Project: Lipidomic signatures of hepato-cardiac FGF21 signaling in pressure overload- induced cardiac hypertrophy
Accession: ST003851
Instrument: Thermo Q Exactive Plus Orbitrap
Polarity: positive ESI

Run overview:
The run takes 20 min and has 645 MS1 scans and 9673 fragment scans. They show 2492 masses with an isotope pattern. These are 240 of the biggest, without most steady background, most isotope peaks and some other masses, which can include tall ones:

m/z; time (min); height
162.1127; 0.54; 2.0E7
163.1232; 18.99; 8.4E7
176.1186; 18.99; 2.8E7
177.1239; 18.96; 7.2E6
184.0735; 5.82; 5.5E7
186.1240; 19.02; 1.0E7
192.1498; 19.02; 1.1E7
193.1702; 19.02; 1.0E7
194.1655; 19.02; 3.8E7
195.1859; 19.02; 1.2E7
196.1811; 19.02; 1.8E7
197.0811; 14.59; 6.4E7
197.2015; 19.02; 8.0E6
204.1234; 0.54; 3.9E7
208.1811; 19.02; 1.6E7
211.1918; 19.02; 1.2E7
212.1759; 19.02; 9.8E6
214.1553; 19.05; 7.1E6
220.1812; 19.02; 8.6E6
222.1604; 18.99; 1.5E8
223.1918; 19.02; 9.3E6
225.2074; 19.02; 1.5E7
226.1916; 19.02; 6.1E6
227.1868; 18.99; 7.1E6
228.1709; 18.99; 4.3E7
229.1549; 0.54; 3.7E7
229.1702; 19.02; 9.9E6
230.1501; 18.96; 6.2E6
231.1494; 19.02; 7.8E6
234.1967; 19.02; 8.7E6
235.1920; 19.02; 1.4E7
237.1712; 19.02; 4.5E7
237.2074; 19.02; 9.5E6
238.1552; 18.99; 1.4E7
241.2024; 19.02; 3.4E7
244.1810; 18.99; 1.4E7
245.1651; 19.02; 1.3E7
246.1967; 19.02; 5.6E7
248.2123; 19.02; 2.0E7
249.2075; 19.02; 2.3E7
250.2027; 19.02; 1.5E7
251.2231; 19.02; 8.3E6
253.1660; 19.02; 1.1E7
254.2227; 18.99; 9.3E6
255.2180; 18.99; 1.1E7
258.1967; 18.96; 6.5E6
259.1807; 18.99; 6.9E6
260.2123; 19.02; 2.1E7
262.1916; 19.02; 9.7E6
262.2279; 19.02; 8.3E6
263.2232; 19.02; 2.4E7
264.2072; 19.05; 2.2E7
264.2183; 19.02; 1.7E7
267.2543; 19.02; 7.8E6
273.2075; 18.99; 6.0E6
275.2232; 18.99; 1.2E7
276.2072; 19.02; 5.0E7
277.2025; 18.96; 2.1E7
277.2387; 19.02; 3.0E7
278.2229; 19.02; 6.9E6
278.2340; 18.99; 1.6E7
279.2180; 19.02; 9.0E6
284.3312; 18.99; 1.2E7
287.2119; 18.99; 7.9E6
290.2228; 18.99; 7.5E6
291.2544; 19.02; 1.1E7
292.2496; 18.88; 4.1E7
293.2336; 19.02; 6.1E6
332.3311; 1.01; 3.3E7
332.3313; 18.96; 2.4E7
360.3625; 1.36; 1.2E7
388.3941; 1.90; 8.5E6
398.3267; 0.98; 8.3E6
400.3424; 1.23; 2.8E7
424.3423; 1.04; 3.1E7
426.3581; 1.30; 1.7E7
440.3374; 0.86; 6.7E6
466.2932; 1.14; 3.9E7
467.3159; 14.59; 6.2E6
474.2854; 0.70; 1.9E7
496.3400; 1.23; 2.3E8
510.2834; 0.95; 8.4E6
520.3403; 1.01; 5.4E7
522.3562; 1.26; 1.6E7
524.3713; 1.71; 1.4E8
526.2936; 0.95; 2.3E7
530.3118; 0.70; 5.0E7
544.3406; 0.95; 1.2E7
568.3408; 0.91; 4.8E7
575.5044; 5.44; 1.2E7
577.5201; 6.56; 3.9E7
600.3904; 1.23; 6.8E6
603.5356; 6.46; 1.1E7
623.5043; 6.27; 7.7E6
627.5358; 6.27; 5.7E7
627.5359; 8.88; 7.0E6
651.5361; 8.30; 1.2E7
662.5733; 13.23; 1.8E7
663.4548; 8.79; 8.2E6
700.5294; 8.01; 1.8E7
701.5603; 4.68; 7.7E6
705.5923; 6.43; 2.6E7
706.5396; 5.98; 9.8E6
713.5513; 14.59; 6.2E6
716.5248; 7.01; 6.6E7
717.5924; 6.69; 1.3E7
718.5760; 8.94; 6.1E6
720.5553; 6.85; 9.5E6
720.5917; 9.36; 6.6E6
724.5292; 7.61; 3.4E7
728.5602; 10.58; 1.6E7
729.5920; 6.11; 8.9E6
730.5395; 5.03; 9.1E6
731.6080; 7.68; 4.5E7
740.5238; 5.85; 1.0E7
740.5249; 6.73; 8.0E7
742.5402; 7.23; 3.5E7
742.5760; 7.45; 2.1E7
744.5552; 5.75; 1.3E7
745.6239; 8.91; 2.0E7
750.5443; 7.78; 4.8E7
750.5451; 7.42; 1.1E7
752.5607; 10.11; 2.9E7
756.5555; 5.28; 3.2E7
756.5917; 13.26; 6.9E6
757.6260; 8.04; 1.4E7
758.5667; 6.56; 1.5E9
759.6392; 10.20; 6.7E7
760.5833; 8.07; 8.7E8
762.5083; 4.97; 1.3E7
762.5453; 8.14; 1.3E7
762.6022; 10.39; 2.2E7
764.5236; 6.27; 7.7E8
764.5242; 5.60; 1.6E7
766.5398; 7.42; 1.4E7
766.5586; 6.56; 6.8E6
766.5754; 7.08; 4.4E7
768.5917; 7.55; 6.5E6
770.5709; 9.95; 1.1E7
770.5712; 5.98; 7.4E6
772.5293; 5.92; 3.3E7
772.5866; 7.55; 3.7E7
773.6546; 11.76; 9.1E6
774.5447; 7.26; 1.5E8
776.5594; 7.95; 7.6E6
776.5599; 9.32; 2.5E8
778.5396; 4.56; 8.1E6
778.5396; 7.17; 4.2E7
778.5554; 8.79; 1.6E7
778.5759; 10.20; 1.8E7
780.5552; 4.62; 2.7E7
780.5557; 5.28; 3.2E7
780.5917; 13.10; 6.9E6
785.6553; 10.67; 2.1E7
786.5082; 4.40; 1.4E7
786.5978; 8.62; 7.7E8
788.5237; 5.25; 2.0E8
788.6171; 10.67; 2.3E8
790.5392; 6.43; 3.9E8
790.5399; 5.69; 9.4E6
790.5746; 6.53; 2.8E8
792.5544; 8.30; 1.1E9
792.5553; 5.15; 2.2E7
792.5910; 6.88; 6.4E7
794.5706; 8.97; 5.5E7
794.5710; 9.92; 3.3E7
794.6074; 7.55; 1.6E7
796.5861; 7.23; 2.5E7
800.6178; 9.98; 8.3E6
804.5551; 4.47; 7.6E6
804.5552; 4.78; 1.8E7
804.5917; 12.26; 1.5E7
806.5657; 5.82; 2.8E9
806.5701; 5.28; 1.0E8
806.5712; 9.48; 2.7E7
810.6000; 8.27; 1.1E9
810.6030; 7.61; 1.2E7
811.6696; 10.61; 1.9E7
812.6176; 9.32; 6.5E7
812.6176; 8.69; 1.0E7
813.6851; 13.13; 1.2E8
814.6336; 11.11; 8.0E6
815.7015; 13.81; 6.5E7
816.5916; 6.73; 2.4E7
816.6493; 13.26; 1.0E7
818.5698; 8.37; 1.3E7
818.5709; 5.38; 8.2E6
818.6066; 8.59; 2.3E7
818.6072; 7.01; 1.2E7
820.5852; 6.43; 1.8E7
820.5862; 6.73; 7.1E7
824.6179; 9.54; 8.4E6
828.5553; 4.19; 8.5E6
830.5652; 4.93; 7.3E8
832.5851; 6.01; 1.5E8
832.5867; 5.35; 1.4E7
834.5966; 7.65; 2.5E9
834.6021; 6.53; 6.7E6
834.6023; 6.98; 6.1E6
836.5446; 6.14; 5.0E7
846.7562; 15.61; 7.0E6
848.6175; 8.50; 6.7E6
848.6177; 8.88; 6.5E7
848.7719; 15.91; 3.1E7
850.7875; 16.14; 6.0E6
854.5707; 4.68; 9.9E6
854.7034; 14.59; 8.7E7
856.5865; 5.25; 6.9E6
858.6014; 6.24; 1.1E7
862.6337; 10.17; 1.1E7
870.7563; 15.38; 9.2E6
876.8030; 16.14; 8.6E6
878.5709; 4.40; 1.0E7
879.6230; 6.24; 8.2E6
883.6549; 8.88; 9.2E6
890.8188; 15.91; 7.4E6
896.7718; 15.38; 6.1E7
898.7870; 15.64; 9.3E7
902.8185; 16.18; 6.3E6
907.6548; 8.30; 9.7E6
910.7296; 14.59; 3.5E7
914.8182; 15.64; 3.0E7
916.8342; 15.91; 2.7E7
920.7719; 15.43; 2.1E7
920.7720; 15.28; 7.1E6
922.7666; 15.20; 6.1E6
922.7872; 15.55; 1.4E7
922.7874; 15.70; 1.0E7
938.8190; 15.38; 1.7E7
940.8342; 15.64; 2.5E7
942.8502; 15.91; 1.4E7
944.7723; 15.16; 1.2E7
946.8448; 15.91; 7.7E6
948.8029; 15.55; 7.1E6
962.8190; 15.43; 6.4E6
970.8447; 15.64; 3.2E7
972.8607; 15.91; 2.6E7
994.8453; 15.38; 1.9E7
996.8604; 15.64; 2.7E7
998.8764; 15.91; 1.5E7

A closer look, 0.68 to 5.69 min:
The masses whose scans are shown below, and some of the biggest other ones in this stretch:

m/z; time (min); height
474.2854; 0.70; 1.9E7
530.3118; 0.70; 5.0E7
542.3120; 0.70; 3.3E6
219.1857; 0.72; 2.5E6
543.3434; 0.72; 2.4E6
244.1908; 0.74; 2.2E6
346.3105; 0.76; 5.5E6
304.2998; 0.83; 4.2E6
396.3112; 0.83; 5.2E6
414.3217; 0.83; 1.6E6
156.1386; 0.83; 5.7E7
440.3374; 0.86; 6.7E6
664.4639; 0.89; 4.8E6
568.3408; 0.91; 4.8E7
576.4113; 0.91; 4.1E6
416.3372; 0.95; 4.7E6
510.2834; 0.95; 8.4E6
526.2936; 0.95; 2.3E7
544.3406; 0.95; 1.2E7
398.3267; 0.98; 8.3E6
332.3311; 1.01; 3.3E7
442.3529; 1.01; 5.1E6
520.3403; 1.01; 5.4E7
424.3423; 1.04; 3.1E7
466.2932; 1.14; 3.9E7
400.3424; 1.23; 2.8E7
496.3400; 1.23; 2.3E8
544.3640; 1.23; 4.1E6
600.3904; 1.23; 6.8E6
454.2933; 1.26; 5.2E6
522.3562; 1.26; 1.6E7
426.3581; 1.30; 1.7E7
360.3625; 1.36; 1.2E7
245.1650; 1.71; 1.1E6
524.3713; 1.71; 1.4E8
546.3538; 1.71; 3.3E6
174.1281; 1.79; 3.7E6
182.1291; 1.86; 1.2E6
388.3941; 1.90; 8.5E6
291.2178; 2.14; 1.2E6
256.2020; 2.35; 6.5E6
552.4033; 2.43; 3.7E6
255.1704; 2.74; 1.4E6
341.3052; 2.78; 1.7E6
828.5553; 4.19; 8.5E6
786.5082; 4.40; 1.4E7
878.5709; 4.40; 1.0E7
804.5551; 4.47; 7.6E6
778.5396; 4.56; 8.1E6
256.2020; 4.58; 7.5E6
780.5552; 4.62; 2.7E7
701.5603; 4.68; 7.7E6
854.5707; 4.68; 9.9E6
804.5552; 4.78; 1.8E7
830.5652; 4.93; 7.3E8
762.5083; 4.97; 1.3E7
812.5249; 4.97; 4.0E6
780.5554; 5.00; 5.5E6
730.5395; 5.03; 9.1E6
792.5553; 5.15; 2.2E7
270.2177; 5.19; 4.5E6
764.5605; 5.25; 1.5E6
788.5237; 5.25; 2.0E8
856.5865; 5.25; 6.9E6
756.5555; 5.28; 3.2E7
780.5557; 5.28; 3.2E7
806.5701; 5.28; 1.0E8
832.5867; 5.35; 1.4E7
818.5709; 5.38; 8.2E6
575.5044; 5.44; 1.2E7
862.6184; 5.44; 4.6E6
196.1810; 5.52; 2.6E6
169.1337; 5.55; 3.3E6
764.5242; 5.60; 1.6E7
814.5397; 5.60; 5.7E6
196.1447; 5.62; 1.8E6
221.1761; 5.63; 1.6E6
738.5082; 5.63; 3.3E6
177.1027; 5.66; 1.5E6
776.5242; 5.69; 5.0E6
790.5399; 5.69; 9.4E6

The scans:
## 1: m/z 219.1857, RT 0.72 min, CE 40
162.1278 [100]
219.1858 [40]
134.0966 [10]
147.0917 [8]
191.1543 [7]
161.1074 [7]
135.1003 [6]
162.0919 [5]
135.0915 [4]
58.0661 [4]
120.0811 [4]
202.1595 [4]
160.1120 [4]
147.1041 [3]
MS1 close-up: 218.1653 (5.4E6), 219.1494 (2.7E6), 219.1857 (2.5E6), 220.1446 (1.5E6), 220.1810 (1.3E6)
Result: Tentative composition C14H23N2+. This spectrum alone may not be enough to confirm it. (p = 0.81) The spectrum may be mixed.
Peak assignments: m/z 219.1858 C14H23N2+ precursor | m/z 162.1278 C11H16N+ (C3H7N lost) | m/z 161.1074 C10H13N2+ (C4H10 lost) | m/z 147.0917 C9H11N2+ (C5H12 lost)

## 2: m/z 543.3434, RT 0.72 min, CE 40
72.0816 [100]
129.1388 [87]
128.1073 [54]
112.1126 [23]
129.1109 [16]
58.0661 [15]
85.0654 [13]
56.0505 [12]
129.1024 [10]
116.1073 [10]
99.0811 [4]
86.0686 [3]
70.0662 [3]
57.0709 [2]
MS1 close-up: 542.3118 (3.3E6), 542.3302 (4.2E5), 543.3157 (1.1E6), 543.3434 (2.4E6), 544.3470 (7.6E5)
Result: Tentative formulas, best first: C31H47N2O6+, score 0.69. Under C31H47N2O6+: assigned product ions: 129.1388 C7H17N2+, 129.1024 C6H13N2O+, 128.1073 C7H14NO+, 116.1073 C6H14NO+, 112.1126 C7H14N+, 85.0654 C5H9O+, 72.0816 C4H10N+, 58.0661 C3H8N+, 56.0505 C3H6N+. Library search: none.

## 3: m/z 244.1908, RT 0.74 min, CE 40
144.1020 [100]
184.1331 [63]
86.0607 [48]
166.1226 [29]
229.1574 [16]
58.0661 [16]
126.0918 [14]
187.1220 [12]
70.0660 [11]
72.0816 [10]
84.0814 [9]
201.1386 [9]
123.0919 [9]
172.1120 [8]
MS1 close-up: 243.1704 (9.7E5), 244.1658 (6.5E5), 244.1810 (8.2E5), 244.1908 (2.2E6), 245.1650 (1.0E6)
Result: Tentative composition C13H26NO3+. (p = 0.76) The spectrum may be mixed.
Peak assignments: m/z 166.1226 C10H16NO+ | m/z 144.1020 C7H14NO2+ | m/z 126.0918 C7H12NO+ | m/z 86.0607 C4H8NO+ | m/z 84.0814 C5H10N+ | m/z 72.0816 C4H10N+ | m/z 70.0660 C4H8N+ | m/z 58.0661 C3H8N+

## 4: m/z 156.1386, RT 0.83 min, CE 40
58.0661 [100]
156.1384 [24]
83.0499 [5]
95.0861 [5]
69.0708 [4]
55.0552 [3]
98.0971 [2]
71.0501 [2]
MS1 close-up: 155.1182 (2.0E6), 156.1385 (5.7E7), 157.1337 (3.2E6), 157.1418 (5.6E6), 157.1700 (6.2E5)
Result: Composition C9H18NO+; not identified further. (p = 1.00).
Peak assignments: m/z 156.1384 C9H18NO+ precursor | m/z 95.0861 C7H11+ (C2H7NO lost) | m/z 83.0499 C5H7O+ (C4H11N lost) | m/z 58.0661 C3H8N+ (C6H10O lost)

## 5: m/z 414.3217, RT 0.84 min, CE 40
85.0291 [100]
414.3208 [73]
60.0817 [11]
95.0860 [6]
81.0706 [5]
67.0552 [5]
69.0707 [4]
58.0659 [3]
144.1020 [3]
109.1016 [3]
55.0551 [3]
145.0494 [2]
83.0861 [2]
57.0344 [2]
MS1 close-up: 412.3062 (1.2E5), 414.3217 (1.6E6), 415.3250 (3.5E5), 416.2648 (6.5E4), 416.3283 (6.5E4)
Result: Lipid: CAR 16:1;O (C23H43NO5, [M+H]+). Only the carbons, unsaturation and extra oxygens of the chain are known.
Peak assignments: m/z 414.3208 C23H44NO5+ precursor | m/z 95.0860 C7H11+ | m/z 85.0291 C4H5O2+ | m/z 81.0706 C6H9+ | m/z 69.0707 C5H9+ | m/z 67.0552 C5H7+ | m/z 60.0817 C3H10N+

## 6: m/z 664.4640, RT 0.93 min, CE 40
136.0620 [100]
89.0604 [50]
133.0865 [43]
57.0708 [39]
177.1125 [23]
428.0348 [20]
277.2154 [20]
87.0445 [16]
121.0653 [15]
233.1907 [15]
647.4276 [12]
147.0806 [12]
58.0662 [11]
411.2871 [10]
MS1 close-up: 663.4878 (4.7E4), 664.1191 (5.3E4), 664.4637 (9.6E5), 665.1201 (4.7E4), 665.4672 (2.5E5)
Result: Tentative composition C34H66NO11+. (p = 0.51).
Peak assignments: m/z 233.1907 C16H25O+ | m/z 177.1125 C8H17O4+ | m/z 147.0806 C10H11O+ | m/z 133.0865 C6H13O3+ | m/z 121.0653 C8H9O+ | m/z 89.0604 C4H9O2+ | m/z 87.0445 C4H7O2+ | m/z 57.0708 C4H9+

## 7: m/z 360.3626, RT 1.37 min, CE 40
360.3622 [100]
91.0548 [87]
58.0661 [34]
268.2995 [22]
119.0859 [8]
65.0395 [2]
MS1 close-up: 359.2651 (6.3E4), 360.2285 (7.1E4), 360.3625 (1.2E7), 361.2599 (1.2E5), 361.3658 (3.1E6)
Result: Tentative formulas, best first: C25H46N+, score 0.85. Under C25H46N+: assigned product ions: 119.0859 C9H11+, 91.0548 C7H7+, 58.0661 C3H8N+. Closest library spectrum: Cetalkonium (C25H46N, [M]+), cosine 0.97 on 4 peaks; too weak to name it.

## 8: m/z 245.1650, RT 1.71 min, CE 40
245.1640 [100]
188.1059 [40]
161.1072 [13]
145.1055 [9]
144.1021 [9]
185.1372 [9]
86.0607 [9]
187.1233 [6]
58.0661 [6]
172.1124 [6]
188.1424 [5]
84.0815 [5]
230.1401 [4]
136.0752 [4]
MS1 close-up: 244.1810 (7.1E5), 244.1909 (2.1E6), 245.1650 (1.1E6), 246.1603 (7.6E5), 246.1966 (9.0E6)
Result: Fragments with one fitting formula: 172.1124 C12H14N+, 86.0607 C4H8NO+, 84.0815 C5H10N+, 58.0661 C3H8N+. No confident formula. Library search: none. The spectrum may be mixed.

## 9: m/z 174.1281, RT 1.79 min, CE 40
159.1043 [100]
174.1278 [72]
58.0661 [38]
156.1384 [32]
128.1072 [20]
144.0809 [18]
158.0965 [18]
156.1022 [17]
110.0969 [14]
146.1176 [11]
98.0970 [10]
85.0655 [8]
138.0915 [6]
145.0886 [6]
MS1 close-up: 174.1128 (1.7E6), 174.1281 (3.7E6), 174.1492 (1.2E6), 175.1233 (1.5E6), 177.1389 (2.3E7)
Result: Composition C12H16N+; not identified further. Another ion of the same compound would help confirm this. (p = 0.94).
Peak assignments: m/z 174.1278 C12H16N+ precursor | m/z 159.1043 C11H13N+• | m/z 158.0965 C11H12N+ (CH4 lost) | m/z 144.0809 C10H10N+ (C2H6 lost) | m/z 110.0969 C7H12N+ (C5H4 lost) | m/z 98.0970 C6H12N+ (C6H4 lost) | m/z 58.0661 C3H8N+

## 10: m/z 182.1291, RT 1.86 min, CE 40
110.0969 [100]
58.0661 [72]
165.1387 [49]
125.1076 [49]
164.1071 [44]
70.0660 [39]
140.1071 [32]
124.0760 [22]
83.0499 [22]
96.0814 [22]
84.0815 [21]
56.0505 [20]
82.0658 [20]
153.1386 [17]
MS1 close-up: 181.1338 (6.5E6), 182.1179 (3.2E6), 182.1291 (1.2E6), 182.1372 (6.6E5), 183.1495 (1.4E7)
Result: Tentatively Azepexole, CCN1CCc2nc(N)oc2CC1 or a related isomer (C9H15N3O, [M+H]+). (p = 0.60) The spectrum may be mixed.
Candidates for C9H15N3O [M+H]+, with the chance of each: Azepexole, CCN1CCc2nc(N)oc2CC1 34% | other 66%
Peak assignments: m/z 140.1071 C8H14NO+ (CH2N2 lost) | m/z 125.1076 C7H13N2+ (C2H3NO lost) | m/z 124.0760 C7H10NO+ (C2H6N2 lost) | m/z 110.0969 C7H12N+ (C2H4N2O lost) | m/z 96.0814 C6H10N+ (C3H6N2O lost) | m/z 84.0815 C5H10N+ (C4H6N2O lost) | m/z 83.0499 C5H7O+ (C4H9N3 lost) | m/z 82.0658 C5H8N+ | m/z 70.0660 C4H8N+ | m/z 58.0661 C3H8N+ | m/z 56.0505 C3H6N+

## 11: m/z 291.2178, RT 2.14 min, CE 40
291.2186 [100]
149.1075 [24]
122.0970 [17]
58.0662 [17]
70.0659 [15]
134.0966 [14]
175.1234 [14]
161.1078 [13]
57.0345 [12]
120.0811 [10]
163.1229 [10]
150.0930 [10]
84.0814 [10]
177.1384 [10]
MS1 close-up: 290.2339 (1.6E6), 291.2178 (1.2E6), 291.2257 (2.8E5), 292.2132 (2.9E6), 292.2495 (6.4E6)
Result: Fragments with one fitting formula: 161.1078 C10H13N2+, 84.0814 C5H10N+, 70.0659 C4H8N+. No confident formula. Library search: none. The spectrum may be mixed.

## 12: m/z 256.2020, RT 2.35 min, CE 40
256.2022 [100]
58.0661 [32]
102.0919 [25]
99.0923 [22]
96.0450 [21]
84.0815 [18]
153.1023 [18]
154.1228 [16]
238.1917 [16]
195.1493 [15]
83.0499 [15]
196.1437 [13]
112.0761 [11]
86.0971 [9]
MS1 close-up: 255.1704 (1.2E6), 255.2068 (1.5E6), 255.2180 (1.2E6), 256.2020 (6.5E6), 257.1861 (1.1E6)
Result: Level 4: C13H25N3O2 | [M+H]+.
Peak assignments: m/z 256.2022 C13H26N3O2+ precursor | m/z 195.1493 C11H19N2O+ (C2H7NO lost) | m/z 154.1228 C9H16NO+ | m/z 153.1023 C8H13N2O+ | m/z 112.0761 C6H10NO+ | m/z 102.0919 C5H12NO+ | m/z 99.0923 C5H11N2+ | m/z 96.0450 C5H6NO+ | m/z 86.0971 C5H12N+ | m/z 84.0815 C5H10N+ | m/z 83.0499 C5H7O+ | m/z 58.0661 C3H8N+

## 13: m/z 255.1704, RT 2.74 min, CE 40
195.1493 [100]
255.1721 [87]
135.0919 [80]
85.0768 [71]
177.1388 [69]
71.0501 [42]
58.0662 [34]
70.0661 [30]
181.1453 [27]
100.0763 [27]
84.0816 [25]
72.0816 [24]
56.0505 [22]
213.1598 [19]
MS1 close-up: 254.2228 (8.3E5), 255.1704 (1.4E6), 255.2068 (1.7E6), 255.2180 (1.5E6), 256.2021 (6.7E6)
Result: Precursor loses C2H4O2 to 195.1493. Fragments with one fitting formula: 100.0763 C5H10NO+, 85.0768 C4H9N2+, 84.0816 C5H10N+, 72.0816 C4H10N+, 71.0501 C4H7O+, 70.0661 C4H8N+. No confident formula. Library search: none. The spectrum may be mixed.

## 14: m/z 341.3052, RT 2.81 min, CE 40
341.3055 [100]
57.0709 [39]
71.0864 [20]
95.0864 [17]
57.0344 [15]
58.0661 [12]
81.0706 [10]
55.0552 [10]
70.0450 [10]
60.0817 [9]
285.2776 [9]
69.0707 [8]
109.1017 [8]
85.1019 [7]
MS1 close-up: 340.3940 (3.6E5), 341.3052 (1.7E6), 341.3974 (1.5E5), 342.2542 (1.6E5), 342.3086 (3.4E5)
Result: Likely the lipid MG 18:0 (C21H42O4, [M+H-H2O]+). (p = 0.88).
Peak assignments: m/z 341.3055 C21H41O3+ precursor | m/z 109.1017 C8H13+ | m/z 95.0864 C7H11+ | m/z 85.1019 C6H13+ | m/z 81.0706 C6H9+ | m/z 71.0864 C5H11+ | m/z 69.0707 C5H9+ | m/z 57.0709 C4H9+ | m/z 57.0344 C3H5O+ | m/z 55.0552 C4H7+

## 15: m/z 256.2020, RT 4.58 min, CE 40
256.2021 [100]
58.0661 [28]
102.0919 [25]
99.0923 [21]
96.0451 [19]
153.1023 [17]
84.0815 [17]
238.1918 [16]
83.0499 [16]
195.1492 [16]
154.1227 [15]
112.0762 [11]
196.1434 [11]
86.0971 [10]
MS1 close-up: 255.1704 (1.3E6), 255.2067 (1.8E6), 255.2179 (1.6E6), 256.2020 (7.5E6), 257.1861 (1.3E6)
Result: C13H26N3O2+ fits the precursor's mass; [M+H]+ of C13H25N3O2. Structure not assigned.
Peak assignments: m/z 256.2021 C13H26N3O2+ precursor | m/z 238.1918 C13H24N3O+ (H2O lost) | m/z 154.1227 C9H16NO+ | m/z 153.1023 C8H13N2O+ | m/z 112.0762 C6H10NO+ | m/z 102.0919 C5H12NO+ | m/z 99.0923 C5H11N2+ | m/z 96.0451 C5H6NO+ | m/z 86.0971 C5H12N+ | m/z 84.0815 C5H10N+ | m/z 83.0499 C5H7O+ | m/z 58.0661 C3H8N+

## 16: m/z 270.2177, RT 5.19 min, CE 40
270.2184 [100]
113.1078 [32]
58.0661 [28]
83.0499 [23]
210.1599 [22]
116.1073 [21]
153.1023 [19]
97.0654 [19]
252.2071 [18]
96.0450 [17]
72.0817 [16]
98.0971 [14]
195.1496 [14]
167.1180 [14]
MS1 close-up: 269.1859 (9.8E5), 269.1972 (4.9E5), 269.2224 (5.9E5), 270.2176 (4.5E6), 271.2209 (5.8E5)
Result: Formula only (level 4): C14H27N3O2, [M+H]+.
Peak assignments: m/z 270.2184 C14H28N3O2+ precursor | m/z 195.1496 C11H19N2O+ (C3H9NO lost) | m/z 167.1180 C9H15N2O+ | m/z 153.1023 C8H13N2O+ | m/z 116.1073 C6H14NO+ | m/z 113.1078 C6H13N2+ | m/z 98.0971 C6H12N+ | m/z 97.0654 C6H9O+ | m/z 96.0450 C5H6NO+ | m/z 83.0499 C5H7O+ | m/z 72.0817 C4H10N+ | m/z 58.0661 C3H8N+

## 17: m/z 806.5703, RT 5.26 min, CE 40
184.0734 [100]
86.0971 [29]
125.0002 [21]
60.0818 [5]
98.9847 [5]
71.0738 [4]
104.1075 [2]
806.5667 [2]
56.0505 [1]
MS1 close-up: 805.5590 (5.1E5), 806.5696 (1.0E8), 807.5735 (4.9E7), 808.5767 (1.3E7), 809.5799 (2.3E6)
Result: [M+H]+ of PC 38:6, C46H80NO8P (rule-based lipid annotation). Only the total of carbons and double bonds is known.
Peak assignments: m/z 806.5667 C46H81NO8P+ precursor | m/z 184.0734 C5H15NO4P+ | m/z 125.0002 C2H6O4P+ | m/z 98.9847 H4O4P+ | m/z 86.0971 C5H12N+ | m/z 60.0818 C3H10N+

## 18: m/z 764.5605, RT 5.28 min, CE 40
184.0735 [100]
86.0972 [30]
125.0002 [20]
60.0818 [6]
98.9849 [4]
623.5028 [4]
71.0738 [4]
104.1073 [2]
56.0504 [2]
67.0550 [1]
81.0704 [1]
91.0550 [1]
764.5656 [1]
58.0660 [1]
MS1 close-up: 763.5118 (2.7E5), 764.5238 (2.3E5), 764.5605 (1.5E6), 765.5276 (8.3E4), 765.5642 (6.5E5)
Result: Lipid: PC O-36:6 (C44H78NO7P, [M+H]+). Sum composition; the individual chains are not resolved.
Peak assignments: m/z 764.5656 C44H79NO7P+ precursor | m/z 184.0735 C5H15NO4P+ | m/z 125.0002 C2H6O4P+ | m/z 98.9849 H4O4P+ | m/z 86.0972 C5H12N+ | m/z 60.0818 C3H10N+

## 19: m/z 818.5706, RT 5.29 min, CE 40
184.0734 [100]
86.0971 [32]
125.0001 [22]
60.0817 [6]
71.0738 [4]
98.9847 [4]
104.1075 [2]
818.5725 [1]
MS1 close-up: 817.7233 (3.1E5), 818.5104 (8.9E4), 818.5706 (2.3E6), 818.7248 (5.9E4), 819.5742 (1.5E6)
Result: Composition C47H81NO8P+; not identified further. (p = 0.94). Class: Glycerophospholipids.
Peak assignments: m/z 818.5725 C47H81NO8P+ precursor | m/z 184.0734 C5H15NO4P+ | m/z 125.0001 C2H6O4P+ | m/z 98.9847 H4O4P+ | m/z 86.0971 C5H12N+ | m/z 60.0817 C3H10N+

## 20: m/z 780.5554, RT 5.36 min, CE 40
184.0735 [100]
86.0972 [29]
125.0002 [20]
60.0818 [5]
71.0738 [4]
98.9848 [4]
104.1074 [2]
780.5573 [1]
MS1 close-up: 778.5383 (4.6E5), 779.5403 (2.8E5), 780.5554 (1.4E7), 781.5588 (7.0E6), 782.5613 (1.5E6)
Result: phosphatidylcholine; PC 36:5; C44H78NO8P; [M+H]+. Only the total of carbons and double bonds is known.
Peak assignments: m/z 780.5573 C44H79NO8P+ precursor | m/z 184.0735 C5H15NO4P+ | m/z 125.0002 C2H6O4P+ | m/z 86.0972 C5H12N+ | m/z 60.0818 C3H10N+

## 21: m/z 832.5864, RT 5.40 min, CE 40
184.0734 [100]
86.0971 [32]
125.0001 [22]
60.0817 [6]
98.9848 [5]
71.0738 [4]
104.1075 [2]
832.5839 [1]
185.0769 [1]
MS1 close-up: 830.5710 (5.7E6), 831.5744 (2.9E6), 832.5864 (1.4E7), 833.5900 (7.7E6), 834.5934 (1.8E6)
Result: PC 40:7, C48H82NO8P, [M+H]+; phosphatidylcholine by its class-specific fragments.
Peak assignments: m/z 832.5839 C48H83NO8P+ precursor | m/z 184.0734 C5H15NO4P+ | m/z 125.0001 C2H6O4P+ | m/z 98.9848 H4O4P+ | m/z 86.0971 C5H12N+ | m/z 60.0817 C3H10N+

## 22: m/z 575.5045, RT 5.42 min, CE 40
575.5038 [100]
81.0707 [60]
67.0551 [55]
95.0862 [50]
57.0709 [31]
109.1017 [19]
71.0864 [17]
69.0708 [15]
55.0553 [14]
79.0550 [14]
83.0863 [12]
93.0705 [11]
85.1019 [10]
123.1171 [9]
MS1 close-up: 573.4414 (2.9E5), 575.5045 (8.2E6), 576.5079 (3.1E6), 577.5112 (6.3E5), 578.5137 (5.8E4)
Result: C37H67O4+; most likely C37H68O5 as [M+H-H2O]+. No structure assigned. (p = 0.95). Class: Glycerolipids.
Peak assignments: m/z 575.5038 C37H67O4+ precursor | m/z 123.1171 C9H15+ | m/z 109.1017 C8H13+ | m/z 95.0862 C7H11+ | m/z 93.0705 C7H9+ | m/z 85.1019 C6H13+ | m/z 83.0863 C6H11+ | m/z 81.0707 C6H9+ | m/z 79.0550 C6H7+ | m/z 71.0864 C5H11+ | m/z 69.0708 C5H9+ | m/z 67.0551 C5H7+ | m/z 57.0709 C4H9+ | m/z 55.0553 C4H7+

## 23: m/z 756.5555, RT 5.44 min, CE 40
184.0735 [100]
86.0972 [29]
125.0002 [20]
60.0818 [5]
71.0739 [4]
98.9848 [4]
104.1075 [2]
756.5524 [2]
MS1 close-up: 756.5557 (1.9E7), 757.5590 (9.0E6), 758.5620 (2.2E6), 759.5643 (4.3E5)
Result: PC 34:3, C42H78NO8P, [M+H]+; phosphatidylcholine by its class-specific fragments. Sum composition; the individual chains are not resolved.
Peak assignments: m/z 756.5524 C42H79NO8P+ precursor | m/z 184.0735 C5H15NO4P+ | m/z 125.0002 C2H6O4P+ | m/z 86.0972 C5H12N+ | m/z 60.0818 C3H10N+

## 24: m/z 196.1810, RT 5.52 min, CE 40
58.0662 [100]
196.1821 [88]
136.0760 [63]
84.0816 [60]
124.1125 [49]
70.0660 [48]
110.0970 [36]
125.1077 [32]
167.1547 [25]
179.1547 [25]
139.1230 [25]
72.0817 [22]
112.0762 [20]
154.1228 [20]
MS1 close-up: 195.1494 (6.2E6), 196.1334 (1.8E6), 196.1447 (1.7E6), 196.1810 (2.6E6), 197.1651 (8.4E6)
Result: Composition C11H22N3+; not identified further. (p = 0.91).
Peak assignments: m/z 196.1821 C11H22N3+ precursor | m/z 179.1547 C11H19N2+ (NH3 lost) | m/z 167.1547 C10H19N2+ (CH3N lost) | m/z 139.1230 C8H15N2+ (C3H7N lost) | m/z 125.1077 C7H13N2+ (C4H9N lost) | m/z 124.1125 C8H14N+ (C3H8N2 lost) | m/z 110.0970 C7H12N+ (C4H10N2 lost) | m/z 84.0816 C5H10N+ | m/z 72.0817 C4H10N+ | m/z 70.0660 C4H8N+ | m/z 58.0662 C3H8N+

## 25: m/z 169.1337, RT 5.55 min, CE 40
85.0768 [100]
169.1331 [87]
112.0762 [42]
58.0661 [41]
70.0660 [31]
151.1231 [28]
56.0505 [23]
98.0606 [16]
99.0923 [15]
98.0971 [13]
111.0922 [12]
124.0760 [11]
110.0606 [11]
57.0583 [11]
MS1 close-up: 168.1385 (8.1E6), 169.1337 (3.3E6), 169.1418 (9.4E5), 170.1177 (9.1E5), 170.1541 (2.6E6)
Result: Composition C9H17N2O+; not identified further. (p = 0.99).
Peak assignments: m/z 169.1331 C9H17N2O+ precursor | m/z 151.1231 C9H15N2+ (H2O lost) | m/z 124.0760 C7H10NO+ (C2H7N lost) | m/z 112.0762 C6H10NO+ (C3H7N lost) | m/z 111.0922 C6H11N2+ (C3H6O lost) | m/z 110.0606 C6H8NO+ (C3H9N lost) | m/z 99.0923 C5H11N2+ (C4H6O lost) | m/z 98.0971 C6H12N+ (C3H5NO lost) | m/z 98.0606 C5H8NO+ (C4H9N lost) | m/z 85.0768 C4H9N2+ (C5H8O lost) | m/z 70.0660 C4H8N+ (C5H9NO lost) | m/z 58.0661 C3H8N+ | m/z 56.0505 C3H6N+

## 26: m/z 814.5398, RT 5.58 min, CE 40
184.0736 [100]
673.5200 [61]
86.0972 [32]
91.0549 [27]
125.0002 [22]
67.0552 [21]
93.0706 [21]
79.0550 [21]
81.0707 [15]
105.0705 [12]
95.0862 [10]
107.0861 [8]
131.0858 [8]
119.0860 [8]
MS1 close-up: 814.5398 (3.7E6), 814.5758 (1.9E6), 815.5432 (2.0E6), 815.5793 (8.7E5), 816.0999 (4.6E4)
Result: Composition C47H77NO8P+; not identified further. (p = 0.98). Class: Glycerophospholipids.
Peak assignments: m/z 184.0736 C5H15NO4P+ | m/z 131.0858 C10H11+ | m/z 125.0002 C2H6O4P+ | m/z 119.0860 C9H11+ | m/z 107.0861 C8H11+ | m/z 105.0705 C8H9+ | m/z 95.0862 C7H11+ | m/z 93.0706 C7H9+ | m/z 91.0549 C7H7+ | m/z 86.0972 C5H12N+ | m/z 81.0707 C6H9+ | m/z 79.0550 C6H7+ | m/z 67.0552 C5H7+

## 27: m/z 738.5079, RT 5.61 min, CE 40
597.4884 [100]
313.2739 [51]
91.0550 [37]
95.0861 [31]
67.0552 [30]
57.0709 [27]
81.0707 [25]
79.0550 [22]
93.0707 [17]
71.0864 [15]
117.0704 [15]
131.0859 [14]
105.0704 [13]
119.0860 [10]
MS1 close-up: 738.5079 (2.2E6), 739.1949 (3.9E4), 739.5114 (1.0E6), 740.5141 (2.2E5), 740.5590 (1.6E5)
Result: PE 36:5, C41H72NO8P, [M+H]+; phosphatidylethanolamine by its class-specific fragments.
Peak assignments: m/z 131.0859 C10H11+ | m/z 119.0860 C9H11+ | m/z 117.0704 C9H9+ | m/z 105.0704 C8H9+ | m/z 95.0861 C7H11+ | m/z 93.0707 C7H9+ | m/z 91.0550 C7H7+ | m/z 81.0707 C6H9+ | m/z 79.0550 C6H7+ | m/z 71.0864 C5H11+ | m/z 67.0552 C5H7+ | m/z 57.0709 C4H9+

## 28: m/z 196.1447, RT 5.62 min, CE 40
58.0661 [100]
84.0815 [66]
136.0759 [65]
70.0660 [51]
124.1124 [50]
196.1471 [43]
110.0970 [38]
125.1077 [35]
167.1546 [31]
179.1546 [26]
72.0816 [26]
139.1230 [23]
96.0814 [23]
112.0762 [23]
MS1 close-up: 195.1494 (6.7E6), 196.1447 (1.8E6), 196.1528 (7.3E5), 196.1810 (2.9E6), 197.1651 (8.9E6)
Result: Composition C10H18N3O+; not identified further. Another ion of the same compound would help confirm this. (p = 0.97).
Peak assignments: m/z 196.1471 C10H18N3O+ precursor | m/z 139.1230 C8H15N2+ (C2H3NO lost) | m/z 136.0759 C8H10NO+ (C2H8N2 lost) | m/z 125.1077 C7H13N2+ (C3H5NO lost) | m/z 124.1124 C8H14N+ (C2H4N2O lost) | m/z 112.0762 C6H10NO+ (C4H8N2 lost) | m/z 110.0970 C7H12N+ (C3H6N2O lost) | m/z 96.0814 C6H10N+ | m/z 84.0815 C5H10N+ | m/z 72.0816 C4H10N+ | m/z 70.0660 C4H8N+ | m/z 58.0661 C3H8N+

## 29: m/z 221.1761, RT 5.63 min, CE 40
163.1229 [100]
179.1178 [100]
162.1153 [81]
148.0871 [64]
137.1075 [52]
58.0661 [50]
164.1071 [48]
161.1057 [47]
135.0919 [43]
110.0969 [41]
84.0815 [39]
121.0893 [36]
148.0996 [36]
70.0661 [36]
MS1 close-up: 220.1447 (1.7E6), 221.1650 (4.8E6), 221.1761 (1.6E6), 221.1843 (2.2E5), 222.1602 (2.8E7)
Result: Composition C12H21N4+; not identified further. Another ion of the same compound would help confirm this. (p = 0.97).
Peak assignments: m/z 164.1071 C8H12N4+• | m/z 163.1229 C10H15N2+ (C2H6N2 lost) | m/z 162.1153 C10H14N2+• | m/z 148.0996 C9H12N2+• | m/z 148.0871 C8H10N3+ (C4H11N lost) | m/z 137.1075 C8H13N2+ (C4H8N2 lost) | m/z 121.0893 C8H11N+• | m/z 110.0969 C7H12N+ | m/z 84.0815 C5H10N+ | m/z 70.0661 C4H8N+ | m/z 58.0661 C3H8N+

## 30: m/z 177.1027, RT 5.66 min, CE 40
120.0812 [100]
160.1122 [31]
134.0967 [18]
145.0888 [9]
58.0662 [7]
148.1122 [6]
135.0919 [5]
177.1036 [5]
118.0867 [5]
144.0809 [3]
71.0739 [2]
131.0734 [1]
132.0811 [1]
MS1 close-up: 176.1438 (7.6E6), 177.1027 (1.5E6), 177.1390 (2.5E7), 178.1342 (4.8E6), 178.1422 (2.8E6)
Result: No confident formula. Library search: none. The spectrum may be mixed.

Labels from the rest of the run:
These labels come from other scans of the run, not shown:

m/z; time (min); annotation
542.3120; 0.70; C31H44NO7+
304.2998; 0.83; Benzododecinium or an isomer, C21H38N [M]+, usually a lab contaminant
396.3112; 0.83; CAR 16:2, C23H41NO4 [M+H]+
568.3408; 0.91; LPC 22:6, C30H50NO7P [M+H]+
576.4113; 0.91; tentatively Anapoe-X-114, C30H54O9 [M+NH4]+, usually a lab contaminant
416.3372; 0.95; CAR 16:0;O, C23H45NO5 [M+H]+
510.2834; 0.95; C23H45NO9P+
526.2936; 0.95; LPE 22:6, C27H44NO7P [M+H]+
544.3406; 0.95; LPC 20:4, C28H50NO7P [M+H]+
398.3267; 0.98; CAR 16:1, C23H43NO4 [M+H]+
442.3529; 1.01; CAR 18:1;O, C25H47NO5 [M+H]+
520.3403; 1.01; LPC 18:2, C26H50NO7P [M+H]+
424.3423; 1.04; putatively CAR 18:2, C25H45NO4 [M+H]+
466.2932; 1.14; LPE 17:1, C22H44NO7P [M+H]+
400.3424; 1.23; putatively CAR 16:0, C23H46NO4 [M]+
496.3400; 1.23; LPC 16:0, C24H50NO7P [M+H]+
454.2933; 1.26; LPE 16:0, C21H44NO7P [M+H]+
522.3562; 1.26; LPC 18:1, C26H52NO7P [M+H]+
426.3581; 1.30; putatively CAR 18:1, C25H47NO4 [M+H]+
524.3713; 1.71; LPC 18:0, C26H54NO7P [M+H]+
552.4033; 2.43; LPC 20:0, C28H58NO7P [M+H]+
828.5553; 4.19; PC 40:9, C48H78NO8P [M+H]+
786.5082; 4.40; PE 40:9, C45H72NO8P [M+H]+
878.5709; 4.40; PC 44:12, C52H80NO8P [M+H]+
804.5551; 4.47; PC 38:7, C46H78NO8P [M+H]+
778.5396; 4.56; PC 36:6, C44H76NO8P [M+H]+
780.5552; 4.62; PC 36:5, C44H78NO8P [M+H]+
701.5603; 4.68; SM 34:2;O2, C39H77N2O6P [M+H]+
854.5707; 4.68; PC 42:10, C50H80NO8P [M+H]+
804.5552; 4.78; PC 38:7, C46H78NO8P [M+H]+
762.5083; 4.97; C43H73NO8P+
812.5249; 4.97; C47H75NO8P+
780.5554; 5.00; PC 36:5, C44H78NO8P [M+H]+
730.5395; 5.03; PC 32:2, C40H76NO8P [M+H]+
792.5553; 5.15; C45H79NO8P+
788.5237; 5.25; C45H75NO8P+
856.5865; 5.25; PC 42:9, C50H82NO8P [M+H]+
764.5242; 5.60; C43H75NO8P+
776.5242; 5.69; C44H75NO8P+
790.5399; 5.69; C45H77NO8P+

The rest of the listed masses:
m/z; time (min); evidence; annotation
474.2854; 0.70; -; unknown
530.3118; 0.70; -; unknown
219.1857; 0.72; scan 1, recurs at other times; tentatively C14H23N2+ (the spectrum may be mixed) (perhaps background, or a peak's tail)
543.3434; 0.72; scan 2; unknown
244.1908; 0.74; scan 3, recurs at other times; tentatively C13H26NO3+ (the spectrum may be mixed) (perhaps background, or a peak's tail)
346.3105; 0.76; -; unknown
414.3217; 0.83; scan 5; CAR 16:1;O, C23H43NO5 [M+H]+
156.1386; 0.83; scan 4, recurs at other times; C9H18NO+ (perhaps background, or a peak's tail)
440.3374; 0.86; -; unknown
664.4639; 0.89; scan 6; tentatively C34H66NO11+, in a PEG-type series, so probably a contaminant
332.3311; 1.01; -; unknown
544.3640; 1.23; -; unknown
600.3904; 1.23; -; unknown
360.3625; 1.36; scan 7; unknown
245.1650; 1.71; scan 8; unknown
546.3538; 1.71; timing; probably [M+Na]+ of the molecule that gives 524.3713 (LPC 18:0)
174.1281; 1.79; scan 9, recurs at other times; probably C12H16N+ (perhaps background, or a peak's tail)
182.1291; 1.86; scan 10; tentatively Azepexole or an isomer, C9H15N3O [M+H]+ (the spectrum may be mixed)
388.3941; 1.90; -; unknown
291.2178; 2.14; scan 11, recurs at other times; unknown (perhaps background, or a peak's tail)
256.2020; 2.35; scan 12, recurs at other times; probably C13H25N3O2 [M+H]+ (perhaps background, or a peak's tail)
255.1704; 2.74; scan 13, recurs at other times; unknown (perhaps background, or a peak's tail)
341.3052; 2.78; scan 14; likely MG 18:0, C21H42O4 [M+H-H2O]+
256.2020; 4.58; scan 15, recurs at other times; probably C13H25N3O2 [M+H]+ (perhaps background, or a peak's tail)
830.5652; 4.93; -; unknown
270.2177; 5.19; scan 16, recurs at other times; probably C14H27N3O2 [M+H]+ (perhaps background, or a peak's tail)
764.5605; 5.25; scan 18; PC O-36:6, C44H78NO7P [M+H]+
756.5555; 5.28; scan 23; PC 34:3, C42H78NO8P [M+H]+
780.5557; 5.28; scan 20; PC 36:5, C44H78NO8P [M+H]+
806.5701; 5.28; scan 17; PC 38:6, C46H80NO8P [M+H]+
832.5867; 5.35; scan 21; PC 40:7, C48H82NO8P [M+H]+
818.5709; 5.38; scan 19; C47H81NO8P+
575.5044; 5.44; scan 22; probably C37H68O5 [M+H-H2O]+
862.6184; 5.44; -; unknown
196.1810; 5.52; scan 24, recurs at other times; C11H22N3+ (perhaps background, or a peak's tail)
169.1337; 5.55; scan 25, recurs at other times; C9H17N2O+ (perhaps background, or a peak's tail)
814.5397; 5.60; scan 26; C47H77NO8P+
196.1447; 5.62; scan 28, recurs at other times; probably C10H18N3O+ (perhaps background, or a peak's tail)
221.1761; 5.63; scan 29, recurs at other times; probably C12H21N4+ (perhaps background, or a peak's tail)
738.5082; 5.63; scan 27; PE 36:5, C41H72NO8P [M+H]+
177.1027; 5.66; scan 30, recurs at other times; unknown (perhaps background, or a peak's tail)

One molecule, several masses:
- At 1.71 min, 2 masses probably come from one molecule, LPC 18:0 (C26H54NO7P): 524.3713 [M+H]+ and 546.3538 [M+Na]+.